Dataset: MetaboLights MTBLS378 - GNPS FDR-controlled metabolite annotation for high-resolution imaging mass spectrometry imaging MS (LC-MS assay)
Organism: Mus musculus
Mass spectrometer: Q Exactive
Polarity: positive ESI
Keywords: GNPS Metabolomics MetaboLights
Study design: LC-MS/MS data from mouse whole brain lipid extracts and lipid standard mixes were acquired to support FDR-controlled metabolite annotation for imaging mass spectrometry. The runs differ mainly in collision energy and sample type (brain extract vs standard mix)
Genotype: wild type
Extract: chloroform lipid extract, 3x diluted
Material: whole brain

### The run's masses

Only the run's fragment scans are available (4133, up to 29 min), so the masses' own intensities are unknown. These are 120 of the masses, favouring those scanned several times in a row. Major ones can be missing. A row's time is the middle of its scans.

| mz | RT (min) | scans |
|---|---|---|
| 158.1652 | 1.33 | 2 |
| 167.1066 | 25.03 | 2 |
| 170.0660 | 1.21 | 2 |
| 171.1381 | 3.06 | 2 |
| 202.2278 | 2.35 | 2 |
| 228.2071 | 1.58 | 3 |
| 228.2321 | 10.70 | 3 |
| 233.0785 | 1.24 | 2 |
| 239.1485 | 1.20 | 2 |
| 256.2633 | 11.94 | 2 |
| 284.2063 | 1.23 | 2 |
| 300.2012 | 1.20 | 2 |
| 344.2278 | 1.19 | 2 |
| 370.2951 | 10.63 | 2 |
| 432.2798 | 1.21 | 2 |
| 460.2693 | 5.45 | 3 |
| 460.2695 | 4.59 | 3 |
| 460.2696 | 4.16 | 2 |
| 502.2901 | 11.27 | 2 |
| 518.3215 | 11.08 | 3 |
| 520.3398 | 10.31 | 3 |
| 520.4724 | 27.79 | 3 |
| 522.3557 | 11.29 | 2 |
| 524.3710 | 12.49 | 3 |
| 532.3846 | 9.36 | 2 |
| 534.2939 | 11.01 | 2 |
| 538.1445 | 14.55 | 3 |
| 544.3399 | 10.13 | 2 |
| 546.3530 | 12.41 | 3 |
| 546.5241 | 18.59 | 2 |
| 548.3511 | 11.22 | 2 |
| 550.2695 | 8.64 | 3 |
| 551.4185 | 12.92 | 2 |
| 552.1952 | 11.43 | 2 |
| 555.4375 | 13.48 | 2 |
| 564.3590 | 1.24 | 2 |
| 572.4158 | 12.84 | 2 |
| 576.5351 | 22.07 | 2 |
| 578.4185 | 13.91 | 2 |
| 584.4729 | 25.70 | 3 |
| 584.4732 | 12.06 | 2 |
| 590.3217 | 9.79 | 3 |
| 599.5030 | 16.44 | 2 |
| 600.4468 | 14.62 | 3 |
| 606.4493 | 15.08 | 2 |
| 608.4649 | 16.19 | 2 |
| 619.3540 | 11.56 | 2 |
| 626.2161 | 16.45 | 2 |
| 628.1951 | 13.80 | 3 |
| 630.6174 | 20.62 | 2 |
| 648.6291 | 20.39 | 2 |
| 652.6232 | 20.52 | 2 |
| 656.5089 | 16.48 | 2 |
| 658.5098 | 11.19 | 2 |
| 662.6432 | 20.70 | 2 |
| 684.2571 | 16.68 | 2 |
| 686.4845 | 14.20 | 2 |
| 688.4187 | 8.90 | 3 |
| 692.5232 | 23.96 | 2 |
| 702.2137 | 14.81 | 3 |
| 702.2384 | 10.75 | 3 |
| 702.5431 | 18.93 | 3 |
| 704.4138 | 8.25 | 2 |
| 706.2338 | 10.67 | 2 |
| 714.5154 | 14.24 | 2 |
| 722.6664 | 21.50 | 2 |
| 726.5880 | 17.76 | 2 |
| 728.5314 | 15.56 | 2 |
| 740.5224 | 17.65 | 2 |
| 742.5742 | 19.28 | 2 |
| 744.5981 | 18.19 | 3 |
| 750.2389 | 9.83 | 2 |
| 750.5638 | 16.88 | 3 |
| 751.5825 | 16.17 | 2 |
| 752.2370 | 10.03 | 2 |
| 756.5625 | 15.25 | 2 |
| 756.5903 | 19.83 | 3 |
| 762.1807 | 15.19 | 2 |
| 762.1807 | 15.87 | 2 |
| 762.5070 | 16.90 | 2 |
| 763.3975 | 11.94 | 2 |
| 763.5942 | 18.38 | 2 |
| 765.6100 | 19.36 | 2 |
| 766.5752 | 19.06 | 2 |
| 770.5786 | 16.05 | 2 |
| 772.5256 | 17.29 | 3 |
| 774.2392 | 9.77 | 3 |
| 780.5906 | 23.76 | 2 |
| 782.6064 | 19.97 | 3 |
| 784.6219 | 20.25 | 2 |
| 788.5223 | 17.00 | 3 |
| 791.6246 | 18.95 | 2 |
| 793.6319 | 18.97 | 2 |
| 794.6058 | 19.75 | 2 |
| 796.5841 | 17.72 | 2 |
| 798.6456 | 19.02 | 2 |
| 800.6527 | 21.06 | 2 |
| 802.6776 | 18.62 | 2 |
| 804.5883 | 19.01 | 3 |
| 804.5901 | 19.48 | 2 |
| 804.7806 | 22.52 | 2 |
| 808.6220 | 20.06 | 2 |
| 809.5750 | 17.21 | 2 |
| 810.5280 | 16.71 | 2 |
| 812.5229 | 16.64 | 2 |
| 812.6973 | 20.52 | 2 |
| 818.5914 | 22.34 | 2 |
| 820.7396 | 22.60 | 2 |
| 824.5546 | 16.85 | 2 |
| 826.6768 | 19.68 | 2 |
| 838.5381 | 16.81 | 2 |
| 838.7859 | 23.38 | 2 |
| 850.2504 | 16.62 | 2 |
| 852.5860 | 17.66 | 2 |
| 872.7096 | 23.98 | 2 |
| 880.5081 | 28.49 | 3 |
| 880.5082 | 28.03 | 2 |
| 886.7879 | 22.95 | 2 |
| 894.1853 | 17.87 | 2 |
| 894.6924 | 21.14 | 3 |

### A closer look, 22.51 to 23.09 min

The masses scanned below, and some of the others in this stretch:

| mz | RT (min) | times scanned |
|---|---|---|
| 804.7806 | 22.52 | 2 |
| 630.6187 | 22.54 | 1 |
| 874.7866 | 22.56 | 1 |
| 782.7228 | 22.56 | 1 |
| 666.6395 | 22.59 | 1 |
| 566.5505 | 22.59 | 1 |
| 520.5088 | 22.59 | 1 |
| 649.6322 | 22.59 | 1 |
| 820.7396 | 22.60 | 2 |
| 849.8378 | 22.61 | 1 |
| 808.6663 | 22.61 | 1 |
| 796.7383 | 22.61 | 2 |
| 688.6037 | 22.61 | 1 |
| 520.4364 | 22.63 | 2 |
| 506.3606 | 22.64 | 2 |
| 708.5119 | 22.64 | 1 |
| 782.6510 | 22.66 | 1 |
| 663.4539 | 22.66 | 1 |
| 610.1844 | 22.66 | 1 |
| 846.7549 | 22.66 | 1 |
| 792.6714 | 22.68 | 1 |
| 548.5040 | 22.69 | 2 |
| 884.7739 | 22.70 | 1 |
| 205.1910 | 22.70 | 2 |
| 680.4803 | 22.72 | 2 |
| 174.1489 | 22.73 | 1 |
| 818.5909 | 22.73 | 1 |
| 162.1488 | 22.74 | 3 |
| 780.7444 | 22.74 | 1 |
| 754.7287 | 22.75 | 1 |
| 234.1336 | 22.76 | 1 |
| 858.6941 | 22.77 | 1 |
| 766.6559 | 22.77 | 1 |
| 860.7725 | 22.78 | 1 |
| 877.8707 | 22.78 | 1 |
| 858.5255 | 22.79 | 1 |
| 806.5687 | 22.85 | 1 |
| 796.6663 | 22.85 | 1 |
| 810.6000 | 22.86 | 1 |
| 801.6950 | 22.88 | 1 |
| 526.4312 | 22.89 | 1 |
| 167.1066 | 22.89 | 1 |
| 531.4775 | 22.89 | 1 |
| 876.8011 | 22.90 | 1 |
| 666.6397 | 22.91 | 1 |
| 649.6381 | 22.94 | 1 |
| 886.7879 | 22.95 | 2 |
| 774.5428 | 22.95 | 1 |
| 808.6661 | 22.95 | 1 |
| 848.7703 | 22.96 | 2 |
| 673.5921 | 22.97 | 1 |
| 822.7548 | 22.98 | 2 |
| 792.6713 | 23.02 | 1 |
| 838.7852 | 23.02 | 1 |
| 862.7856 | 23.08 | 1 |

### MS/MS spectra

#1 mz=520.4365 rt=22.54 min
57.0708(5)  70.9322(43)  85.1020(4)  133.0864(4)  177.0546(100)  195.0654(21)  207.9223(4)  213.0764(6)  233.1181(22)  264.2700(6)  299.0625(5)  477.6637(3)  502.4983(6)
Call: [M+NH4]+ of C32H54O4; a weak lead is Docosyl trans-ferulate, CCCCCCCCCCCCCCCCCCCCCCOC(=O)C=Cc1ccc(O)c(OC)c1 or something close to it. A better scan would help confirm this. Confidence 0.51.
Annotated peaks:
  57.0708: C4H9+
  177.0546: C10H9O3+
  195.0654: C10H11O4+
  233.1181: C14H17O3+
  264.2700: C18H34N+

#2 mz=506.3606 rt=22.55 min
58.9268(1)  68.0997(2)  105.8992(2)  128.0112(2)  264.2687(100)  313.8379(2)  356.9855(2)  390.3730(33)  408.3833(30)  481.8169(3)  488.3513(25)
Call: Probably CerP 26:1;O2, C26H52NO6P, as [M+H]+. Confidence 0.79.
Annotated peaks:
  264.2687: C18H34N+
  408.3833: C26H50NO2+ (loss of H3PO4)
  488.3513: C26H51NO5P+ (loss of H2O)

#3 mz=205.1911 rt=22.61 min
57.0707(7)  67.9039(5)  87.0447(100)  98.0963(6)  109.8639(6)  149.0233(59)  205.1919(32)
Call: Unknown.

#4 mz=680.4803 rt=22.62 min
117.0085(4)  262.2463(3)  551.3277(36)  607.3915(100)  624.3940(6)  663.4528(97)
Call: [M+NH4]+ of C42H63O4P; best candidate, uncertain: Tris(2,4-di-tert-butylphenyl)phosphate, CC(C)(C)c1ccc(OP(=O)(Oc2ccc(C(C)(C)C)cc2C(C)(C)C)Oc2ccc(C(C)(C)C)cc2C(C)(C)C)c(C(C)(C)C)c1. A better scan would help confirm this. Confidence 0.69.
Annotated peaks:
  551.3277: C34H48O4P+ (loss of C8H19N)
  607.3915: C38H56O4P+ (loss of C4H11N)
  663.4528: C42H64O4P+ (loss of NH3)
Ranked candidates for C42H63O4P [M+NH4]+:
  Tris(2,4-di-tert-butylphenyl)phosphate, CC(C)(C)c1ccc(OP(=O)(Oc2ccc(C(C)(C)C)cc2C(C)(C)C)Oc2ccc(C(C)(C)C)cc2C(C)(C)C)c(C(C)(C)C)c1 0.69
  other 0.31

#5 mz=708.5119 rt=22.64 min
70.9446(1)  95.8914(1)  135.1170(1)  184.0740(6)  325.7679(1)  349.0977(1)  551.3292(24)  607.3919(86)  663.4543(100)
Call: Mass differences fit C2H7N to 663.4543. Candidate ion formulas, none certain: C44H71NO4P+, score 0.13.

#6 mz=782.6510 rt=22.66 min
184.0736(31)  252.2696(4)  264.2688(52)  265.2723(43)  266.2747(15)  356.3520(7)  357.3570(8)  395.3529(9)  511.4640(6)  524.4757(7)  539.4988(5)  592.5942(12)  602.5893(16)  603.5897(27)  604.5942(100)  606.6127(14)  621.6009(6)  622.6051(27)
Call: Level 3: HexCer 18:1;O2/22:1 | C46H87NO8 | [M+H]+.
Annotated peaks:
  264.2688: C18H34N+
  356.3520: C22H46NO2+
  395.3529: C25H47O3+
  592.5942: C43H76+•
  602.5893: C40H76NO2+ (loss of C6H12O6)
  604.5942: C44H76+•
  606.6127: C44H78+•
  622.6051: C44H78O+•

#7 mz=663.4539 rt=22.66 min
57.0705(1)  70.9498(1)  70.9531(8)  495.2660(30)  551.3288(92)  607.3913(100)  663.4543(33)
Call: Likely Tris(2,4-di-tert-butylphenyl)phosphate, CC(C)(C)c1ccc(OP(=O)(Oc2ccc(C(C)(C)C)cc2C(C)(C)C)Oc2ccc(C(C)(C)C)cc2C(C)(C)C)c(C(C)(C)C)c1 (C42H63O4P, [M+H]+). Confidence 0.77. Class: Organic phosphoric acids and derivatives.
Annotated peaks:
  495.2660: C30H40O4P+ (loss of C12H24)
  551.3288: C34H48O4P+ (loss of C8H16)
  607.3913: C38H56O4P+ (loss of C4H8)
  663.4543: C42H64O4P+ precursor
Ranked candidates for C42H63O4P [M+H]+:
  Tris(2,4-di-tert-butylphenyl)phosphate, CC(C)(C)c1ccc(OP(=O)(Oc2ccc(C(C)(C)C)cc2C(C)(C)C)Oc2ccc(C(C)(C)C)cc2C(C)(C)C)c(C(C)(C)C)c1 0.77
  other 0.23

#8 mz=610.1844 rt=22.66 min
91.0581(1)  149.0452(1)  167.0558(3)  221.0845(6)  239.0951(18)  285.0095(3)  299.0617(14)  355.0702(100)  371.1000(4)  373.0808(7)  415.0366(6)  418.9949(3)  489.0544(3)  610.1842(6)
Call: Likely siloxane background ion. Confidence 0.95.

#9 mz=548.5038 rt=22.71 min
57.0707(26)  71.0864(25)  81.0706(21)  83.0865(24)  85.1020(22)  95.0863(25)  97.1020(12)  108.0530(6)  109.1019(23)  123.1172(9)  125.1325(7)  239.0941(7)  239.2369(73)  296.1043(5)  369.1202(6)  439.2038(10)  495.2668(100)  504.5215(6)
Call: The ion is C35H66NO3+. Confidence 0.97. Class: Fatty Acyls. A better scan would help confirm this.
Annotated peaks:
  57.0707: C4H9+
  71.0864: C5H11+
  81.0706: C6H9+
  83.0865: C6H11+
  85.1020: C6H13+
  95.0863: C7H11+
  97.1020: C7H13+
  109.1019: C8H13+
  123.1172: C9H15+
  125.1325: C9H17+
  239.2369: C16H31O+

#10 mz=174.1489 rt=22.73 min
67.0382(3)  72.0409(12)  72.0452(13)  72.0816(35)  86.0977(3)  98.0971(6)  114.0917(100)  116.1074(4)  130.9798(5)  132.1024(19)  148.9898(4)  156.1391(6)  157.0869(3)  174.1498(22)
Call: Ion C9H20NO2+, likely [M+H]+ of C9H19NO2; structure open. Confidence 0.97.
Annotated peaks:
  72.0452: C3H6NO+ (loss of C6H14O)
  72.0816: C4H10N+ (loss of C5H10O2)
  98.0971: C6H12N+ (loss of C3H8O2)
  114.0917: C6H12NO+ (loss of C3H8O)
  132.1024: C6H14NO2+ (loss of C3H6)
  156.1391: C9H18NO+ (loss of H2O)
  174.1498: C9H20NO2+ precursor
Ranked candidates for C9H19NO2 [M+H]+:
  CC(=O)CC(C)NC(C)(C)CO (in silico) 0.14
  other 0.86

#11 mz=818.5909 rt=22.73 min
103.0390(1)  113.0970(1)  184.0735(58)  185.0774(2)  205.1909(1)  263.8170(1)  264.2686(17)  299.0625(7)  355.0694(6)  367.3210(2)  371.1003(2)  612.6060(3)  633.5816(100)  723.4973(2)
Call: Level 3: PS 38:1 | C44H84NO10P | [M+H]+.
Annotated peaks:
  264.2686: C18H34N+
  633.5816: C41H77O4+ (loss of C3H8NO6P)

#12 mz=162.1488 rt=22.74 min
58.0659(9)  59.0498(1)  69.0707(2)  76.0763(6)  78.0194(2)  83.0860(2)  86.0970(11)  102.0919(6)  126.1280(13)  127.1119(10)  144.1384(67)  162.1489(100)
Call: The ion is C8H20NO2+. Confidence 0.99.
Annotated peaks:
  58.0659: C3H8N+ (loss of C5H12O2)
  76.0763: C3H10NO+ (loss of C5H10O)
  86.0970: C5H12N+ (loss of C3H8O2)
  102.0919: C5H12NO+ (loss of C3H8O)
  126.1280: C8H16N+ (loss of 2 H2O)
  127.1119: C8H15O+ (loss of H2O + NH3)
  144.1384: C8H18NO+ (loss of H2O)
  162.1489: C8H20NO2+ precursor

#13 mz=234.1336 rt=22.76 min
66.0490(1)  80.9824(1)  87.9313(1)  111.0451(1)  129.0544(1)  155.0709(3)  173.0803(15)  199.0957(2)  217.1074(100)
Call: The ion is C10H20NO5+. Confidence 1.00.
Annotated peaks:
  173.0803: C8H13O4+ (loss of C2H7NO)
  217.1074: C10H17O5+ (loss of NH3)

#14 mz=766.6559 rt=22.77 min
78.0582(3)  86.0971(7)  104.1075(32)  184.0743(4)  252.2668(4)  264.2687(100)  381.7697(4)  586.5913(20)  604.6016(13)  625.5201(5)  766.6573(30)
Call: Best ion formula, uncertain: C46H88NO7+. Confidence 0.80.
Annotated peaks:
  86.0971: C5H12N+
  104.1075: C5H14NO+
  264.2687: C18H34N+
  586.5913: C40H76NO+ (loss of C6H12O6)
  604.6016: C40H78NO2+ (loss of C6H10O5)
  766.6573: C46H88NO7+ precursor

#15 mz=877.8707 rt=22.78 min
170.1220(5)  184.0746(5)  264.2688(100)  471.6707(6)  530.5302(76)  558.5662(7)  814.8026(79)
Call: Best ion formula, uncertain: C56H113N2O4+. Confidence 0.51.
Annotated peaks:
  264.2688: C18H34N+
  814.8026: C54H104NO3+

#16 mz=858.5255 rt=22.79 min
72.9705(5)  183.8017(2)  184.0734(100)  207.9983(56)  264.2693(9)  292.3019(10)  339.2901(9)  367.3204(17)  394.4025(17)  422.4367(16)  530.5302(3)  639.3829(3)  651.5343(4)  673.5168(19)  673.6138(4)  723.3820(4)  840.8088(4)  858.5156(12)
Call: The ion is C46H78NNaO10P+. Confidence 0.91. Class: Glycerophospholipids.
Annotated peaks:
  207.9983: C3H8NNaO6P+
  264.2693: C18H34N+
  339.2901: C21H39O3+
  367.3204: C23H43O3+
  422.4367: C28H56NO+

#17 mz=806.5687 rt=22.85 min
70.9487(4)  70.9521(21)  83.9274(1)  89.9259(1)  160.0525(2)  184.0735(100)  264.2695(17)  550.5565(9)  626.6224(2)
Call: [M+H]+ of PC 38:6, C46H80NO8P (rule-based lipid annotation).
Annotated peaks:
  264.2695: C18H34N+
  550.5565: C36H72NO2+

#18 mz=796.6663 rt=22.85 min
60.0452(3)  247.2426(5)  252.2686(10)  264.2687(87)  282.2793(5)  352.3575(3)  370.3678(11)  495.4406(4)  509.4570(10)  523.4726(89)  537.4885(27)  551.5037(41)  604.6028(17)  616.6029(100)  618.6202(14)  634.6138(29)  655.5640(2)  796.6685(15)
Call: [M+H]+ of HexCer 18:1;O2/23:1, C47H89NO8 (rule-based lipid annotation).
Annotated peaks:
  247.2426: C18H31+
  252.2686: C17H34N+
  264.2687: C18H34N+
  282.2793: C18H36NO+
  370.3678: C23H48NO2+
  495.4406: C31H59O4+
  509.4570: C32H61O4+
  523.4726: C33H63O4+
  537.4885: C34H65O4+
  551.5037: C35H67O4+
  604.6028: C40H78NO2+ (loss of C7H12O6)
  616.6029: C41H78NO2+ (loss of C6H12O6)
  618.6202: C41H80NO2+ (loss of C6H10O6)
  634.6138: C41H80NO3+ (loss of C6H10O5)
  796.6685: C47H90NO8+ precursor

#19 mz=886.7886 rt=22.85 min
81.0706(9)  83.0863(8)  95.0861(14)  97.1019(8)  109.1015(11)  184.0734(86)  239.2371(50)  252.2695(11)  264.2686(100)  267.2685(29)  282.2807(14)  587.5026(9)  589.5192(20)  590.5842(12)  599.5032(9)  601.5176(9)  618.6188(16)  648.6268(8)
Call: Fragments with one fitting formula: 109.1015 C8H13+, 97.1019 C7H13+, 95.0861 C7H11+, 83.0863 C6H11+, 81.0706 C6H9+.

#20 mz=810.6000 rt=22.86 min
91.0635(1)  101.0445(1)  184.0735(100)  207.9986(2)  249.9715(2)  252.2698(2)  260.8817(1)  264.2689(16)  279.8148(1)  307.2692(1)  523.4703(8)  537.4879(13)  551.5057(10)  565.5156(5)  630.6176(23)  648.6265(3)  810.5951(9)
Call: Lipid: PC 38:4 (C46H84NO8P, [M+H]+).
Annotated peaks:
  264.2689: C18H34N+
  523.4703: C33H63O4+
  537.4879: C34H65O4+
  551.5057: C35H67O4+
  630.6176: C42H80NO2+ (loss of C4H5O6P)
  810.5951: C46H85NO8P+ precursor

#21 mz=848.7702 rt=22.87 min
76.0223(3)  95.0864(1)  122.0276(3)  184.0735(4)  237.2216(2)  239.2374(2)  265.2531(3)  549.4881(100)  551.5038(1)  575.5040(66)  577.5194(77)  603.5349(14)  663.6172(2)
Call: [M+NH4]+ of TG 50:2, C53H98O6 (rule-based lipid annotation).
Annotated peaks:
  549.4881: C35H65O4+
  575.5040: C37H67O4+
  577.5194: C37H69O4+
  603.5349: C39H71O4+

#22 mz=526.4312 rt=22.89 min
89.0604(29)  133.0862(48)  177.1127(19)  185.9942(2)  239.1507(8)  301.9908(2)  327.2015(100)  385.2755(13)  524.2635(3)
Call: Ion C27H60NO8+, likely [M+NH4]+ of C27H56O8; structure open. Confidence 0.96. Class: Organooxygen compounds.
Annotated peaks:
  327.2015: C14H31O8+ (loss of C13H29N)
Ranked candidates for C27H56O8 [M+NH4]+:
  CCCCCCCCCCCCCOCCOCCOCCOCCOCCOCCOCCO 0.19
  CCCCCCCCCCCC(C)OCCOCCOCCOCCOCCOCCOCCO (in silico) 0.10
  other 0.71

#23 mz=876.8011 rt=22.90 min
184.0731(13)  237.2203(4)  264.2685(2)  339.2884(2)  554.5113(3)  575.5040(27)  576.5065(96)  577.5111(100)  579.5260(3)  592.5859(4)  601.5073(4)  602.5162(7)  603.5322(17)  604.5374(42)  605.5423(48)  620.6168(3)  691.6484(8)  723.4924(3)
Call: Best ion formula, uncertain: C55H106NO6+.

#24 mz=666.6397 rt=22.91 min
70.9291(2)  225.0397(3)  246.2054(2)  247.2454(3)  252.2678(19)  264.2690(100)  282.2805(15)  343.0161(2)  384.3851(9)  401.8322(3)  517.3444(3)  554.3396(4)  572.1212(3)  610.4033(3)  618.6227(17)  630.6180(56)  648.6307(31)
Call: Ion C42H84NO4+, likely [M+H]+ of C42H83NO4; structure open. Confidence 0.96. Class: Sphingolipids.
Annotated peaks:
  252.2678: C17H34N+
  264.2690: C18H34N+
  282.2805: C18H36NO+
  384.3851: C24H50NO2+
  630.6180: C42H80NO2+ (loss of 2 H2O)
  648.6307: C42H82NO3+ (loss of H2O)

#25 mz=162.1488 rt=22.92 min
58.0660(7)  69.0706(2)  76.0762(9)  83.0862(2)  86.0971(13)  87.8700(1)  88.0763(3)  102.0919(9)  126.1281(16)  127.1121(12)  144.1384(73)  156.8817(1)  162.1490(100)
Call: The ion is C8H20NO2+. Confidence 0.99.
Annotated peaks:
  58.0660: C3H8N+ (loss of C5H12O2)
  76.0762: C3H10NO+ (loss of C5H10O)
  86.0971: C5H12N+ (loss of C3H8O2)
  88.0763: C4H10NO+ (loss of C4H10O)
  102.0919: C5H12NO+ (loss of C3H8O)
  126.1281: C8H16N+ (loss of 2 H2O)
  127.1121: C8H15O+ (loss of H2O + NH3)
  144.1384: C8H18NO+ (loss of H2O)
  162.1490: C8H20NO2+ precursor

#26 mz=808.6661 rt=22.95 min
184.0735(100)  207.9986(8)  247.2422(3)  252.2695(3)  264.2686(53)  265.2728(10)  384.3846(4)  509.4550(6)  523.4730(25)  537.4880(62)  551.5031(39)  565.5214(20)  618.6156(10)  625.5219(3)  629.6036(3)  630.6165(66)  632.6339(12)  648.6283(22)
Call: Lipid: HexCer 18:1;O2/24:2 (C48H89NO8, [M+H]+).
Annotated peaks:
  264.2686: C18H34N+
  509.4550: C32H61O4+
  523.4730: C33H63O4+
  537.4880: C34H65O4+
  551.5031: C35H67O4+
  565.5214: C36H69O4+
  630.6165: C42H80NO2+ (loss of C6H10O6)
  632.6339: C42H82NO2+ (loss of C6H8O6)
  648.6283: C42H82NO3+ (loss of C6H8O5)

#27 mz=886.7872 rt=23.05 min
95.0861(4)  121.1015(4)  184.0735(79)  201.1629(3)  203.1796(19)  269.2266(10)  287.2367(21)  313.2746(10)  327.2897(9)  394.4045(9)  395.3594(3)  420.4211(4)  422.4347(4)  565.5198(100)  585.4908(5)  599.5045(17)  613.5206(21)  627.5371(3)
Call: Level 3: TG 53:4 | C56H100O6 | [M+NH4]+.
Annotated peaks:
  203.1796: C15H23+
  269.2266: C20H29+
  287.2367: C20H31O+
  313.2746: C19H37O3+
  327.2897: C20H39O3+
  394.4045: C26H52NO+
  422.4347: C28H56NO+
  565.5198: C36H69O4+
  585.4908: C38H65O4+
  599.5045: C39H67O4+
  613.5206: C40H69O4+

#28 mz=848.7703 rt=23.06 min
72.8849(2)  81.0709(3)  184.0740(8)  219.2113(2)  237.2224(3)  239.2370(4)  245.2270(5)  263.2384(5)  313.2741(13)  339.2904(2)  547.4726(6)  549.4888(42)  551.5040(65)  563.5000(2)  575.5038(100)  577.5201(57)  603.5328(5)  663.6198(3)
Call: Level 3: TG 50:2 | C53H98O6 | [M+NH4]+.
Annotated peaks:
  239.2370: C16H31O+
  245.2270: C18H29+
  313.2741: C19H37O3+
  547.4726: C35H63O4+
  549.4888: C35H65O4+
  551.5040: C35H67O4+
  575.5038: C37H67O4+
  577.5201: C37H69O4+
  603.5328: C39H71O4+

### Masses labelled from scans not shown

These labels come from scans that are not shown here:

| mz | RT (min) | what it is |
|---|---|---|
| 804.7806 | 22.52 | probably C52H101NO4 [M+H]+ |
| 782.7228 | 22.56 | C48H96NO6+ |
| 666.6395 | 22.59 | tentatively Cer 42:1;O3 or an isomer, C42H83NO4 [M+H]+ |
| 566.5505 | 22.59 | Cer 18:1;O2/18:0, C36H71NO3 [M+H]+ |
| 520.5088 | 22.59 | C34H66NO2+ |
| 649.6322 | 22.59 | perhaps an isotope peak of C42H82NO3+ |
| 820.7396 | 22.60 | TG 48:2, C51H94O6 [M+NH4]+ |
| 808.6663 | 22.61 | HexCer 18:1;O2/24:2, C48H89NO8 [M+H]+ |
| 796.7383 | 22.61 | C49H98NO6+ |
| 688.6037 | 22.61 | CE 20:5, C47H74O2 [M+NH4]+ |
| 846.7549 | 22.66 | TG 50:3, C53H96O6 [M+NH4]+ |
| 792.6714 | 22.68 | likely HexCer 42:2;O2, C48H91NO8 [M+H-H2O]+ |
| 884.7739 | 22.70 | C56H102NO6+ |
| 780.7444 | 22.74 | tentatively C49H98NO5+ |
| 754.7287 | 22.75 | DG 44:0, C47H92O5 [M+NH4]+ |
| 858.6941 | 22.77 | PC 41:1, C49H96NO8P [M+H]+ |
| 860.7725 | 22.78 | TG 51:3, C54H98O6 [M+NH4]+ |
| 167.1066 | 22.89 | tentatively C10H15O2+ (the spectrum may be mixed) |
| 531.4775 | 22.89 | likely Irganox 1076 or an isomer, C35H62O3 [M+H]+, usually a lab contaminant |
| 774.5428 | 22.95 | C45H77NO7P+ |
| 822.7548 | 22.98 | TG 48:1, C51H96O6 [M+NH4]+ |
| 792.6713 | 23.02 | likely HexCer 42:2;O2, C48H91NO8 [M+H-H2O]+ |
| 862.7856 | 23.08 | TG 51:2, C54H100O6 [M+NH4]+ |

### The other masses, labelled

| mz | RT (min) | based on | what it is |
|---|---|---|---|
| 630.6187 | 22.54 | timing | probably [M+H-2H2O]+ of the molecule that gives 666.6395 (tentatively Cer 42:1;O3 or an isomer) |
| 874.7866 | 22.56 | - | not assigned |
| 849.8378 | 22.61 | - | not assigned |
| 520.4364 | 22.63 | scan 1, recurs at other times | tentatively Docosyl trans-ferulate or an isomer, C32H54O4 [M+NH4]+ (perhaps background, or a peak's tail) |
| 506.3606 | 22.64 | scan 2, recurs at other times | likely CerP 26:1;O2, C26H52NO6P [M+H]+, often an added standard (perhaps background, or a peak's tail) |
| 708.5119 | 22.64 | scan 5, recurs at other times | not assigned (perhaps background, or a peak's tail) |
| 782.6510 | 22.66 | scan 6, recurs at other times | HexCer 18:1;O2/22:1, C46H87NO8 [M+H]+ (perhaps background, or a peak's tail) |
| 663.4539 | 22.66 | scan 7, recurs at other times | likely Tris(2,4-di-tert-butylphenyl)phosphate, C42H63O4P [M+H]+, usually a lab contaminant (perhaps background, or a peak's tail) |
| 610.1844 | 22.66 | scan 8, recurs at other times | probably a siloxane background ion (perhaps background, or a peak's tail) |
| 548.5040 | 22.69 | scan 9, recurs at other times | probably C35H66NO3+ (perhaps background, or a peak's tail) |
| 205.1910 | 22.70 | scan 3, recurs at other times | not assigned (perhaps background, or a peak's tail) |
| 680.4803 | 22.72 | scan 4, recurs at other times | tentatively Tris(2,4-di-tert-butylphenyl)phosphate, C42H63O4P [M+NH4]+, usually a lab contaminant (perhaps background, or a peak's tail) |
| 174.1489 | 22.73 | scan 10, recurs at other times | probably C9H19NO2 [M+H]+ (perhaps background, or a peak's tail) |
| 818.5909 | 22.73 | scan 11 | PS 38:1, C44H84NO10P [M+H]+ |
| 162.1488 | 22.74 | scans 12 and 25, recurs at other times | C8H20NO2+ (perhaps background, or a peak's tail) |
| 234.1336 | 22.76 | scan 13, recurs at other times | C10H20NO5+ (perhaps background, or a peak's tail) |
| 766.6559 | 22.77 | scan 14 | tentatively C46H88NO7+ |
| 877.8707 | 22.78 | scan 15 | tentatively C56H113N2O4+ |
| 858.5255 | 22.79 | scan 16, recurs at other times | C46H78NNaO10P+ (perhaps background, or a peak's tail) |
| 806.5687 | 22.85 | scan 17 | PC 38:6, C46H80NO8P [M+H]+ |
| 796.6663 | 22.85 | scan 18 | HexCer 18:1;O2/23:1, C47H89NO8 [M+H]+ |
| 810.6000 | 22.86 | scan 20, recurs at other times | PC 38:4, C46H84NO8P [M+H]+ (perhaps background, or a peak's tail) |
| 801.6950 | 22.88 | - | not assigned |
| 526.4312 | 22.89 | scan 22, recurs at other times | probably C27H56O8 [M+NH4]+ (perhaps background, or a peak's tail) |
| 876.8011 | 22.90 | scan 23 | tentatively C55H106NO6+ |
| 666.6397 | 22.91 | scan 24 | probably C42H83NO4 [M+H]+ |
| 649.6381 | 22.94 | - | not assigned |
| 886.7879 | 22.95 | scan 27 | TG 53:4, C56H100O6 [M+NH4]+ |
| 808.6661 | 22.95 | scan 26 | HexCer 18:1;O2/24:2, C48H89NO8 [M+H]+ |
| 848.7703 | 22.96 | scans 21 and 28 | TG 50:2, C53H98O6 [M+NH4]+ |
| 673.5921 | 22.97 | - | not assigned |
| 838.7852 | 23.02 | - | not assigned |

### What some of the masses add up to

- At 22.59 min, 2 masses probably come from one molecule, tentatively Cer 42:1;O3 or an isomer (C42H83NO4): 666.6395 [M+H]+ and 630.6187 [M+H-2H2O]+.